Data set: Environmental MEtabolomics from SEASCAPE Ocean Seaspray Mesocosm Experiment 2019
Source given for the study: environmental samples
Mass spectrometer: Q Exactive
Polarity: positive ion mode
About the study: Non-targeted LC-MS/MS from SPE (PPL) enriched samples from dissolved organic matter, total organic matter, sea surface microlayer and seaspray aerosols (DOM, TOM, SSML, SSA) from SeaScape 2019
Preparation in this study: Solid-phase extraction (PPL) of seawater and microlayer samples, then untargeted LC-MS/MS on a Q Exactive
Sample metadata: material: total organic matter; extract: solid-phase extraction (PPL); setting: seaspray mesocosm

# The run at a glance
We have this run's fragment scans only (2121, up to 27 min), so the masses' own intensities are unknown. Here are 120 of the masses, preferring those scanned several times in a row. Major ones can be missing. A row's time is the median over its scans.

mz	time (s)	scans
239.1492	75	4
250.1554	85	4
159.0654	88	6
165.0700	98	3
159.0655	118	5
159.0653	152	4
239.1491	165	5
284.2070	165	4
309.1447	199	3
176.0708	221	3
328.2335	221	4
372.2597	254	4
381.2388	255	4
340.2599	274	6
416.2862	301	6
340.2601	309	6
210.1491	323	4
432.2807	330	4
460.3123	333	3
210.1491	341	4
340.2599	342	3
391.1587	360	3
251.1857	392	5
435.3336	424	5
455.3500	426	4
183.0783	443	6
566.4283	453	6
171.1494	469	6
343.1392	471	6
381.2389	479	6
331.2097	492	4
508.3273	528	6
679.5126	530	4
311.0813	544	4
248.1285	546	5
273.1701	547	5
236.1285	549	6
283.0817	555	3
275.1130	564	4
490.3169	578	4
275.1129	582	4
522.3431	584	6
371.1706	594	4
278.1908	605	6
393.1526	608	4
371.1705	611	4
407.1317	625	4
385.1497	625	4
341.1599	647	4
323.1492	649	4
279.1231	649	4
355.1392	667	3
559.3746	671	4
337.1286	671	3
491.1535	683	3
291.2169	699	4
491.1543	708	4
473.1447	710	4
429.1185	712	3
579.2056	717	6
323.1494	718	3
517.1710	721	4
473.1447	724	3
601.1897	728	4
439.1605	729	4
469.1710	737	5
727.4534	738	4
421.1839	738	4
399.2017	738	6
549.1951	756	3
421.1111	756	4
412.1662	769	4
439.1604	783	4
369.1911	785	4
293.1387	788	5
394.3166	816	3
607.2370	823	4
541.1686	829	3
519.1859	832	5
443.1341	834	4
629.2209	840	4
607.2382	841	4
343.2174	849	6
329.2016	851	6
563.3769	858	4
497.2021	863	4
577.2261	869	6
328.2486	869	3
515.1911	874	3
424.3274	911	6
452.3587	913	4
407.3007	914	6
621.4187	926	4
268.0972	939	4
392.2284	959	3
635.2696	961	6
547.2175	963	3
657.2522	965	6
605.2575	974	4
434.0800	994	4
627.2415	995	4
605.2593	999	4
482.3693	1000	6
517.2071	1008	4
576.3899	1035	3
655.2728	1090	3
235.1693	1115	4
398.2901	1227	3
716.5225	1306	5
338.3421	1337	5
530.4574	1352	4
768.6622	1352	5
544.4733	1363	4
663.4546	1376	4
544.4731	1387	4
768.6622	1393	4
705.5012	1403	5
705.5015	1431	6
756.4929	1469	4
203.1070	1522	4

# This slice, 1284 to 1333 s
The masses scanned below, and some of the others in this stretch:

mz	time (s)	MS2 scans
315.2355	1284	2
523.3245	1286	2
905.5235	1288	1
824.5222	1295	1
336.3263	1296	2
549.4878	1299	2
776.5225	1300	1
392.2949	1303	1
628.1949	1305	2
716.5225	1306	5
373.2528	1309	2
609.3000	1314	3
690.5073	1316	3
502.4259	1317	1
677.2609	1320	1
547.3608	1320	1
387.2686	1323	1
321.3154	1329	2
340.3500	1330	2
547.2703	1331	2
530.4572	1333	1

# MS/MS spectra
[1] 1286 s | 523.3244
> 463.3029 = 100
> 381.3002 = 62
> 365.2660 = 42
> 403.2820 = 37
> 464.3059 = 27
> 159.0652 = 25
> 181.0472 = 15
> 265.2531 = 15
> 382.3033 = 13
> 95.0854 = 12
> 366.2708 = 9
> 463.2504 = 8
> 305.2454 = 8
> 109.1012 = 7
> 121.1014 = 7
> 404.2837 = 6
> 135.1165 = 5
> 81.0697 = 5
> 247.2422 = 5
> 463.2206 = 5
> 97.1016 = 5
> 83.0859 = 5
C27H48NaO8+; most likely C27H48O8 as [M+Na]+. No structure assigned. Confidence 0.95.
Assigned peaks:
  81.0697: C6H9+
  83.0859: C6H11+
  95.0854: C7H11+
  97.1016: C7H13+
  109.1012: C8H13+
  121.1014: C9H13+
  135.1165: C10H15+
  159.0652: C7H11O4+
  181.0472: C7H10NaO4+
  247.2422: C18H31+
  265.2531: C18H33O+
  305.2454: C18H34NaO2+
  365.2660: C20H38NaO4+ (loss of C7H10O4)
  381.3002: C23H41O4+ (loss of C4H7NaO4)
  403.2820: C23H40NaO4+ (loss of C4H8O4)
  463.3029: C25H44NaO6+ (loss of C2H4O2)

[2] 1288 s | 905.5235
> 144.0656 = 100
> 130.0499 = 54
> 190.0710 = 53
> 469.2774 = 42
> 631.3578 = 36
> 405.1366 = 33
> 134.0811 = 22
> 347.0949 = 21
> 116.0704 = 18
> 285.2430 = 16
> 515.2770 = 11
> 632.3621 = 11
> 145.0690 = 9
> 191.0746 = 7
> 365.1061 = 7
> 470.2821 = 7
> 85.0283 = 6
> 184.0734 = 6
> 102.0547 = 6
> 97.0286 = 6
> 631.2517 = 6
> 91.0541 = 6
Small ions: 144.0656 C6H10NO3+, 134.0811 C5H12NO3+, 130.0499 C5H8NO3+, 116.0704 C5H10NO2+, 102.0547 C4H8NO2+, 97.0286 C5H5O2+, 91.0541 C7H7+, 85.0283 C4H5O2+. Formula: undetermined. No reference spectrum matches.

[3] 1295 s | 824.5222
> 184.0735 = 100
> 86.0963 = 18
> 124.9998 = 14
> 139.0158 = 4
Fragments are those of a phosphatidylcholine. Mass fits PC 40:11, C48H74NO8P, as [M+H]+.
Assigned peaks:
  86.0963: C5H12N+
  124.9998: C2H6O4P+
  139.0158: C3H8O4P+
  184.0735: C5H15NO4P+

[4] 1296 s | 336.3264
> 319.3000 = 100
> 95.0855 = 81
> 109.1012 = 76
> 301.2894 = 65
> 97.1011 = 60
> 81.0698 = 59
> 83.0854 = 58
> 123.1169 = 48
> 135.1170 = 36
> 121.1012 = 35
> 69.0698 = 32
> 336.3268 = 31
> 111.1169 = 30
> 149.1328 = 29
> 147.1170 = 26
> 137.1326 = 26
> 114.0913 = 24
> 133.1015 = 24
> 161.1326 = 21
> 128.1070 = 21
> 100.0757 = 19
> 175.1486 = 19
C22H42NO+; most likely C22H41NO as [M+H]+. No structure assigned. Confidence 0.94.
Assigned peaks:
  69.0698: C5H9+
  81.0698: C6H9+
  83.0854: C6H11+
  95.0855: C7H11+
  97.1011: C7H13+
  100.0757: C5H10NO+
  109.1012: C8H13+
  111.1169: C8H15+
  114.0913: C6H12NO+
  121.1012: C9H13+
  123.1169: C9H15+
  128.1070: C7H14NO+
  133.1015: C10H13+
  135.1170: C10H15+
  137.1326: C10H17+ (loss of C12H25NO)
  147.1170: C11H15+
  149.1328: C11H17+ (loss of C11H25NO)
  161.1326: C12H17+
  175.1486: C13H19+
  301.2894: C22H37+ (loss of H2O + NH3)
  319.3000: C22H39O+ (loss of NH3)
  336.3268: C22H42NO+ (precursor)

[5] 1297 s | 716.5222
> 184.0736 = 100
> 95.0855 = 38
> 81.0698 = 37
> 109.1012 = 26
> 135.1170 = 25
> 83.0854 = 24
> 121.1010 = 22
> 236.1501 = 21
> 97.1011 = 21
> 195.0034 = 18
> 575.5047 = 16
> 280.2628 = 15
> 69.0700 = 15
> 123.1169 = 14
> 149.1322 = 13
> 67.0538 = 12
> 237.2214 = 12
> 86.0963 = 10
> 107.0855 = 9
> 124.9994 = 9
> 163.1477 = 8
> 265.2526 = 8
Ion formula C39H75NO8P+; adduct and structure open. Confidence 0.99.
Assigned peaks:
  67.0538: C5H7+
  69.0700: C5H9+
  81.0698: C6H9+
  83.0854: C6H11+
  86.0963: C5H12N+
  95.0855: C7H11+
  97.1011: C7H13+
  107.0855: C8H11+
  109.1012: C8H13+
  121.1010: C9H13+
  123.1169: C9H15+
  124.9994: C2H6O4P+
  135.1170: C10H15+
  149.1322: C11H17+
  163.1477: C12H19+
  184.0736: C5H15NO4P+
  236.1501: C10H22NO5+
  237.2214: C16H29O+
  265.2526: C18H33O+
  280.2628: C18H34NO+
  575.5047: C37H67O4+ (loss of C2H8NO4P)

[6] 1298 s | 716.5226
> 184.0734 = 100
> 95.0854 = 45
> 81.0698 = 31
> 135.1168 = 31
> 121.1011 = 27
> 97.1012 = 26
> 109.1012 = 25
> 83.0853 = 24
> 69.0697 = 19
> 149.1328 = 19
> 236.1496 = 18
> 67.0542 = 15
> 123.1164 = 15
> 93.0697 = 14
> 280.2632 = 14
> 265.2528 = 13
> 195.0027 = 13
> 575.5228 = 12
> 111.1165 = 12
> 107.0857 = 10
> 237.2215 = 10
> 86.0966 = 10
Ion formula C39H75NO8P+; adduct and structure open. Confidence 1.00. Likely class: Glycerophospholipids.
Assigned peaks:
  67.0542: C5H7+
  69.0697: C5H9+
  81.0698: C6H9+
  83.0853: C6H11+
  86.0966: C5H12N+
  93.0697: C7H9+
  95.0854: C7H11+
  97.1012: C7H13+
  107.0857: C8H11+
  109.1012: C8H13+
  111.1165: C8H15+
  121.1011: C9H13+
  123.1164: C9H15+
  135.1168: C10H15+
  149.1328: C11H17+
  184.0734: C5H15NO4P+
  236.1496: C10H22NO5+
  237.2215: C16H29O+
  265.2528: C18H33O+
  280.2632: C18H34NO+

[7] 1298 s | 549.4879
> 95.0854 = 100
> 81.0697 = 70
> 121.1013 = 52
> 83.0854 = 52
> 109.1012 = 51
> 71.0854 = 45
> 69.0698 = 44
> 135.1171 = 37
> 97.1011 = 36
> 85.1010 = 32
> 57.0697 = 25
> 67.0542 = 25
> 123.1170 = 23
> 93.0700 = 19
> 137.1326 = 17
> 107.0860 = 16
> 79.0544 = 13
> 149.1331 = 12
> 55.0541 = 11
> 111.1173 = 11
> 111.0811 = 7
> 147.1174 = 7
Ion formula C35H65O4+; adduct and structure open. Confidence 1.00.
Assigned peaks:
  55.0541: C4H7+
  57.0697: C4H9+
  67.0542: C5H7+
  69.0698: C5H9+
  71.0854: C5H11+
  79.0544: C6H7+
  81.0697: C6H9+
  83.0854: C6H11+
  85.1010: C6H13+
  93.0700: C7H9+
  95.0854: C7H11+
  97.1011: C7H13+
  107.0860: C8H11+
  109.1012: C8H13+
  111.0811: C7H11O+
  111.1173: C8H15+
  121.1013: C9H13+
  123.1170: C9H15+
  135.1171: C10H15+
  137.1326: C10H17+
  147.1174: C11H15+
  149.1331: C11H17+

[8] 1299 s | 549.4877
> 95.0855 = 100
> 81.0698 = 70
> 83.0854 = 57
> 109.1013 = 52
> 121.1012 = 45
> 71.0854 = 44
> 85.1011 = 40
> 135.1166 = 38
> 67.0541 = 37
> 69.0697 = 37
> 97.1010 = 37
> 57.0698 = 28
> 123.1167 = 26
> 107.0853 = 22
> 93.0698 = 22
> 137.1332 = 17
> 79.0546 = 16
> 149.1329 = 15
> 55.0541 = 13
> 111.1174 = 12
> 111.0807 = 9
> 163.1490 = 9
Ion formula C35H65O4+; adduct and structure open. Confidence 1.00.
Assigned peaks:
  55.0541: C4H7+
  57.0698: C4H9+
  67.0541: C5H7+
  69.0697: C5H9+
  71.0854: C5H11+
  79.0546: C6H7+
  81.0698: C6H9+
  83.0854: C6H11+
  85.1011: C6H13+
  93.0698: C7H9+
  95.0855: C7H11+
  97.1010: C7H13+
  107.0853: C8H11+
  109.1013: C8H13+
  111.0807: C7H11O+
  111.1174: C8H15+
  121.1012: C9H13+
  123.1167: C9H15+
  135.1166: C10H15+
  137.1332: C10H17+
  149.1329: C11H17+
  163.1490: C12H19+

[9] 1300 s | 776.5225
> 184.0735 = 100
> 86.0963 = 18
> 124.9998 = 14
phosphatidylcholine; PC 36:7; C44H74NO8P; [M+H]+.
Assigned peaks:
  86.0963: C5H12N+
  124.9998: C2H6O4P+
  184.0735: C5H15NO4P+

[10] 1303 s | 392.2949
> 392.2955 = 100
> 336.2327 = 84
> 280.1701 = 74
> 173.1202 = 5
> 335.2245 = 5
C27H38NO+; most likely C27H37NO as [M+H]+. No structure assigned. Confidence 0.81.
Assigned peaks:
  280.1701: C19H22NO+ (loss of C8H16)
  336.2327: C23H30NO+ (loss of C4H8)
  392.2955: C27H38NO+ (precursor)

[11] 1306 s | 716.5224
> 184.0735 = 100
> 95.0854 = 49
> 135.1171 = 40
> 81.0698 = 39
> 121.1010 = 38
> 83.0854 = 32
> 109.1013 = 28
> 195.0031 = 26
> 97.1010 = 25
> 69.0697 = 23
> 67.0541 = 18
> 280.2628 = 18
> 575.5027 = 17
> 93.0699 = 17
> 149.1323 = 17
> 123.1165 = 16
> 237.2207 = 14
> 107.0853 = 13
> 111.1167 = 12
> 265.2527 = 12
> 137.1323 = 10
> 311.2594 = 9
Ion formula C39H75NO8P+; adduct and structure open. Confidence 1.00.
Assigned peaks:
  67.0541: C5H7+
  69.0697: C5H9+
  81.0698: C6H9+
  83.0854: C6H11+
  93.0699: C7H9+
  95.0854: C7H11+
  97.1010: C7H13+
  107.0853: C8H11+
  109.1013: C8H13+
  111.1167: C8H15+
  121.1010: C9H13+
  123.1165: C9H15+
  135.1171: C10H15+
  137.1323: C10H17+
  149.1323: C11H17+
  184.0735: C5H15NO4P+
  237.2207: C16H29O+
  265.2527: C18H33O+
  280.2628: C18H34NO+
  575.5027: C37H67O4+ (loss of C2H8NO4P)

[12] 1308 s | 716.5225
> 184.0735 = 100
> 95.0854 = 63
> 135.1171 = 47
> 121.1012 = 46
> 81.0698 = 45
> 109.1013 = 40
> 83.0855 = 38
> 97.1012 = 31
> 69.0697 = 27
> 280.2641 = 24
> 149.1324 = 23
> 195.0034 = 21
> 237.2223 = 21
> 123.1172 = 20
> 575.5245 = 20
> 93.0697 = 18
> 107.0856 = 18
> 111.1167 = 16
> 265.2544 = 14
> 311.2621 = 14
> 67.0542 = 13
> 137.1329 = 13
Ion formula C39H75NO8P+; adduct and structure open. Confidence 1.00.
Assigned peaks:
  67.0542: C5H7+
  69.0697: C5H9+
  81.0698: C6H9+
  83.0855: C6H11+
  93.0697: C7H9+
  95.0854: C7H11+
  97.1012: C7H13+
  107.0856: C8H11+
  109.1013: C8H13+
  111.1167: C8H15+
  121.1012: C9H13+
  123.1172: C9H15+
  135.1171: C10H15+
  137.1329: C10H17+
  149.1324: C11H17+
  184.0735: C5H15NO4P+
  237.2223: C16H29O+
  280.2641: C18H34NO+

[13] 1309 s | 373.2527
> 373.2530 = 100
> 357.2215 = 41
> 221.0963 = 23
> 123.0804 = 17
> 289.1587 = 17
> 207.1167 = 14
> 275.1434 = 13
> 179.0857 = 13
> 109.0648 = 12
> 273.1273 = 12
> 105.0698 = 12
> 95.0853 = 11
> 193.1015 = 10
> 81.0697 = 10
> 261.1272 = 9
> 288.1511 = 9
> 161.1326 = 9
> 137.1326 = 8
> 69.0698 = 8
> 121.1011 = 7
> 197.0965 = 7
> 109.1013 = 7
Precursor ion composition C27H33O+; no structure assigned.
Assigned peaks:
  69.0698: C5H9+
  81.0697: C6H9+
  95.0853: C7H11+
  105.0698: C8H9+
  109.0648: C7H9O+
  109.1013: C8H13+
  121.1011: C9H13+
  123.0804: C8H11O+
  137.1326: C10H17+
  161.1326: C12H17+
  179.0857: C14H11+ (loss of C13H22O)
  193.1015: C15H13+ (loss of C12H20O)
  197.0965: C14H13O+ (loss of C13H20)
  207.1167: C16H15+ (loss of C11H18O)
  221.0963: C16H13O+ (loss of C11H20)
  261.1272: C19H17O+ (loss of C8H16)
  273.1273: C20H17O+ (loss of C7H16)
  275.1434: C20H19O+ (loss of C7H14)
  288.1511: C21H20O+•
  289.1587: C21H21O+ (loss of C6H12)
  357.2215: C26H29O+ (loss of CH4)
  373.2530: C27H33O+ (precursor)

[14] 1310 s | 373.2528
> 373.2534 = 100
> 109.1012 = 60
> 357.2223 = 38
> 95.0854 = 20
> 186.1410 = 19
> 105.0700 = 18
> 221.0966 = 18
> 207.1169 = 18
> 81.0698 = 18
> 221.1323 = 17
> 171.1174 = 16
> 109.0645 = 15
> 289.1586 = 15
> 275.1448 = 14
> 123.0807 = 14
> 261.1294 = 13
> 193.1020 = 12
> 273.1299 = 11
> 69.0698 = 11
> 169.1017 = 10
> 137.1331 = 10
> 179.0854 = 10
Level 4: C27H33O+.
Assigned peaks:
  69.0698: C5H9+
  81.0698: C6H9+
  95.0854: C7H11+
  105.0700: C8H9+
  109.0645: C7H9O+
  109.1012: C8H13+
  123.0807: C8H11O+
  137.1331: C10H17+
  169.1017: C13H13+
  171.1174: C13H15+
  179.0854: C14H11+ (loss of C13H22O)
  186.1410: C14H18+•
  193.1020: C15H13+ (loss of C12H20O)
  207.1169: C16H15+ (loss of C11H18O)
  221.0966: C16H13O+ (loss of C11H20)
  221.1323: C17H17+ (loss of C10H16O)
  289.1586: C21H21O+ (loss of C6H12)
  357.2223: C26H29O+ (loss of CH4)
  373.2534: C27H33O+ (precursor)

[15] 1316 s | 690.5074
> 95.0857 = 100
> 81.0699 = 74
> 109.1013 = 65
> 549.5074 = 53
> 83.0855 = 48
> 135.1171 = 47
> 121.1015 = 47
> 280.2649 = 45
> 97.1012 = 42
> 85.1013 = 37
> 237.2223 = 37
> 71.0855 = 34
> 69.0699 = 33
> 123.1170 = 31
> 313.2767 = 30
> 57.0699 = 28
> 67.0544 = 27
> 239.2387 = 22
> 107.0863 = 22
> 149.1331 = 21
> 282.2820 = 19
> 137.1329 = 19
Lipid PE 32:1 (C37H72NO8P, [M+H]+); chains and positions are not fixed. Confidence 0.93.
Assigned peaks:
  57.0699: C4H9+
  67.0544: C5H7+
  69.0699: C5H9+
  71.0855: C5H11+
  81.0699: C6H9+
  83.0855: C6H11+
  85.1013: C6H13+
  95.0857: C7H11+
  97.1012: C7H13+
  107.0863: C8H11+
  109.1013: C8H13+
  121.1015: C9H13+
  123.1170: C9H15+
  135.1171: C10H15+
  137.1329: C10H17+
  149.1331: C11H17+
  237.2223: C16H29O+
  313.2767: C22H35N+•

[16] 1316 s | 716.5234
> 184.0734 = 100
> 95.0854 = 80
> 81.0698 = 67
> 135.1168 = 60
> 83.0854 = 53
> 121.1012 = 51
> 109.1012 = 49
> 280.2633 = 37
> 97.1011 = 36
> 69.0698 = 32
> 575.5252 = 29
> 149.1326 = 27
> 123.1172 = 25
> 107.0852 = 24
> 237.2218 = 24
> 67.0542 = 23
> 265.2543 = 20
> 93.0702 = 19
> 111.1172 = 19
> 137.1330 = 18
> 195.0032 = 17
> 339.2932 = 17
Ion formula C39H75NO8P+; adduct and structure open. Confidence 1.00.
Assigned peaks:
  67.0542: C5H7+
  69.0698: C5H9+
  81.0698: C6H9+
  83.0854: C6H11+
  93.0702: C7H9+
  95.0854: C7H11+
  97.1011: C7H13+
  107.0852: C8H11+
  109.1012: C8H13+
  111.1172: C8H15+
  121.1012: C9H13+
  123.1172: C9H15+
  135.1168: C10H15+
  137.1330: C10H17+
  149.1326: C11H17+
  184.0734: C5H15NO4P+
  237.2218: C16H29O+
  280.2633: C18H34NO+
  339.2932: C24H37N+•

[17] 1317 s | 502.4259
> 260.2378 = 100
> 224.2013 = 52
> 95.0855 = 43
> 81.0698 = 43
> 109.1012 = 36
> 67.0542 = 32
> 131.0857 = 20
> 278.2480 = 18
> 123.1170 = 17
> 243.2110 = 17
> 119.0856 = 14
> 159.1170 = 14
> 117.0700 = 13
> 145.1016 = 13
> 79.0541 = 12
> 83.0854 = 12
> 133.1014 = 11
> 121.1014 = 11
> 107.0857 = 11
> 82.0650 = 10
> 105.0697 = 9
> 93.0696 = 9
Tentative composition C32H56NO3+. Confidence 0.81.
Assigned peaks:
  67.0542: C5H7+
  79.0541: C6H7+
  81.0698: C6H9+
  82.0650: C5H8N+
  83.0854: C6H11+
  93.0696: C7H9+
  95.0855: C7H11+
  105.0697: C8H9+
  107.0857: C8H11+
  109.1012: C8H13+
  117.0700: C9H9+
  119.0856: C9H11+
  121.1014: C9H13+
  123.1170: C9H15+
  131.0857: C10H11+
  133.1014: C10H13+
  145.1016: C11H13+
  159.1170: C12H15+
  224.2013: C14H26NO+
  243.2110: C18H27+
  260.2378: C18H30N+
  278.2480: C18H32NO+

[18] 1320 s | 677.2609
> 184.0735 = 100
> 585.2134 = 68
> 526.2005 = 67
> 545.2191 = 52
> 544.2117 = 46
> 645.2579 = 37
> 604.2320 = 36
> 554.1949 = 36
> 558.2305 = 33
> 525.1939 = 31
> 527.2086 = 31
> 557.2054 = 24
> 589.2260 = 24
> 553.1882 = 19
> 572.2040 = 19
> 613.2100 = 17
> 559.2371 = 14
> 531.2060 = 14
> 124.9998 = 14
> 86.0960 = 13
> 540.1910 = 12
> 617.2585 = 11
Precursor loses C5H8O4 to 545.2191. Small ions: 86.0960 C5H12N+. Formula: undetermined. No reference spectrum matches.

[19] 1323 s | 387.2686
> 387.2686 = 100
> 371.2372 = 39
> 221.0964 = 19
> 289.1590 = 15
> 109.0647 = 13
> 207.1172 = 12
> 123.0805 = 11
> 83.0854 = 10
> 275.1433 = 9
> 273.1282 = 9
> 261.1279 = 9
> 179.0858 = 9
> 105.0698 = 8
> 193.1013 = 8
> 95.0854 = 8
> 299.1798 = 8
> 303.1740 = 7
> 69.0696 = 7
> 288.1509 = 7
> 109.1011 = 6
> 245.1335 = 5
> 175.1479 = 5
Level 4: C28H35O+.
Assigned peaks:
  69.0696: C5H9+
  83.0854: C6H11+
  95.0854: C7H11+
  105.0698: C8H9+
  109.0647: C7H9O+
  109.1011: C8H13+
  123.0805: C8H11O+
  175.1479: C13H19+
  179.0858: C14H11+
  193.1013: C15H13+ (loss of C13H22O)
  207.1172: C16H15+ (loss of C12H20O)
  221.0964: C16H13O+ (loss of C12H22)
  245.1335: C19H17+ (loss of C9H18O)
  261.1279: C19H17O+ (loss of C9H18)
  273.1282: C20H17O+ (loss of C8H18)
  275.1433: C20H19O+ (loss of C8H16)
  288.1509: C21H20O+•
  289.1590: C21H21O+ (loss of C7H14)
  299.1798: C23H23+ (loss of C5H12O)
  303.1740: C22H23O+ (loss of C6H12)
  371.2372: C27H31O+ (loss of CH4)
  387.2686: C28H35O+ (precursor)

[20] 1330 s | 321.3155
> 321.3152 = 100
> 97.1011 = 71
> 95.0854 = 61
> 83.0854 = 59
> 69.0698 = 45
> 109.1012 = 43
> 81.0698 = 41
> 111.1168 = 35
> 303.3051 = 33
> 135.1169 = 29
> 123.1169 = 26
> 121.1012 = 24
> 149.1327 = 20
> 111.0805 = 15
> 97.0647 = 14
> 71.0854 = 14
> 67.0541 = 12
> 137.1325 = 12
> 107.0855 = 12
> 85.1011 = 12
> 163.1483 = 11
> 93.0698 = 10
Ion formula C22H41O+; adduct and structure open. Confidence 1.00.
Assigned peaks:
  67.0541: C5H7+
  69.0698: C5H9+
  71.0854: C5H11+
  81.0698: C6H9+
  83.0854: C6H11+
  85.1011: C6H13+
  93.0698: C7H9+
  95.0854: C7H11+
  97.0647: C6H9O+
  97.1011: C7H13+
  107.0855: C8H11+
  109.1012: C8H13+
  111.0805: C7H11O+
  111.1168: C8H15+
  121.1012: C9H13+
  123.1169: C9H15+ (loss of C13H26O)
  135.1169: C10H15+ (loss of C12H26O)
  137.1325: C10H17+ (loss of C12H24O)
  149.1327: C11H17+ (loss of C11H24O)
  163.1483: C12H19+ (loss of C10H22O)
  303.3051: C22H39+ (loss of H2O)
  321.3152: C22H41O+ (precursor)

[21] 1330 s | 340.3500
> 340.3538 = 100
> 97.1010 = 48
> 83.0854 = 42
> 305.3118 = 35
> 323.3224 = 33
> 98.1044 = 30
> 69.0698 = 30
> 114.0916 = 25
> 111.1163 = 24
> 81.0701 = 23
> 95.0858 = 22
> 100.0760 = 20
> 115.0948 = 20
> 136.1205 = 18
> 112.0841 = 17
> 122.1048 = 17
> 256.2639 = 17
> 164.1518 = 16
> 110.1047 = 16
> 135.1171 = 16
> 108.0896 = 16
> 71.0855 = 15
Precursor loses NH3 to 323.3224, H2O + NH3 to 305.3118. Small ions: 135.1171 C10H15+, 114.0916 C6H12NO+, 111.1163 C8H15+, 100.0760 C5H10NO+, 97.1010 C7H13+, 95.0858 C7H11+, 83.0854 C6H11+, 81.0701 C6H9+, 71.0855 C5H11+, 69.0698 C5H9+. Formula: undetermined. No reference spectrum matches.

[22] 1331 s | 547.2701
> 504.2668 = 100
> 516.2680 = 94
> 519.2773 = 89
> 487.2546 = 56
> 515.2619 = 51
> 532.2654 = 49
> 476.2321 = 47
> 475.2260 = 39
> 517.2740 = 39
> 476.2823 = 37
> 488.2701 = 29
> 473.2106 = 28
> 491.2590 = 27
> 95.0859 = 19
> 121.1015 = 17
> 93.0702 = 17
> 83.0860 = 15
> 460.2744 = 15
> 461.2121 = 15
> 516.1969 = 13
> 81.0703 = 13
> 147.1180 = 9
Small ions: 121.1015 C9H13+, 95.0859 C7H11+, 93.0702 C7H9+, 83.0860 C6H11+, 81.0703 C6H9+. Formula: undetermined. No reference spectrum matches.

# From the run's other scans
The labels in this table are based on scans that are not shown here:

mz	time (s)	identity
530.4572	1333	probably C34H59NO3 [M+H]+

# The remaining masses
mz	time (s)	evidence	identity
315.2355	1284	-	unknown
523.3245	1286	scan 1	probably C27H48O8 [M+Na]+
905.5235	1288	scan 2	unknown
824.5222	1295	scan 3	PC 40:11, C48H74NO8P [M+H]+
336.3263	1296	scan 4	probably C22H41NO [M+H]+
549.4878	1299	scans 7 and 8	C35H65O4+
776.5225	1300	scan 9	PC 36:7, C44H74NO8P [M+H]+
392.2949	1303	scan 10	probably C27H37NO [M+H]+
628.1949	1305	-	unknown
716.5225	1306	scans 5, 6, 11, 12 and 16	C39H75NO8P+
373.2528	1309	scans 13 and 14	C27H33O+
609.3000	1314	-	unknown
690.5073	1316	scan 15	PE 32:1, C37H72NO8P [M+H]+
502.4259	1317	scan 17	tentatively C32H56NO3+
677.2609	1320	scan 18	unknown
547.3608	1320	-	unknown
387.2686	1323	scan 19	C28H35O+
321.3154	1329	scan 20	C22H41O+
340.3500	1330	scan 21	unknown
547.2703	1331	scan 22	unknown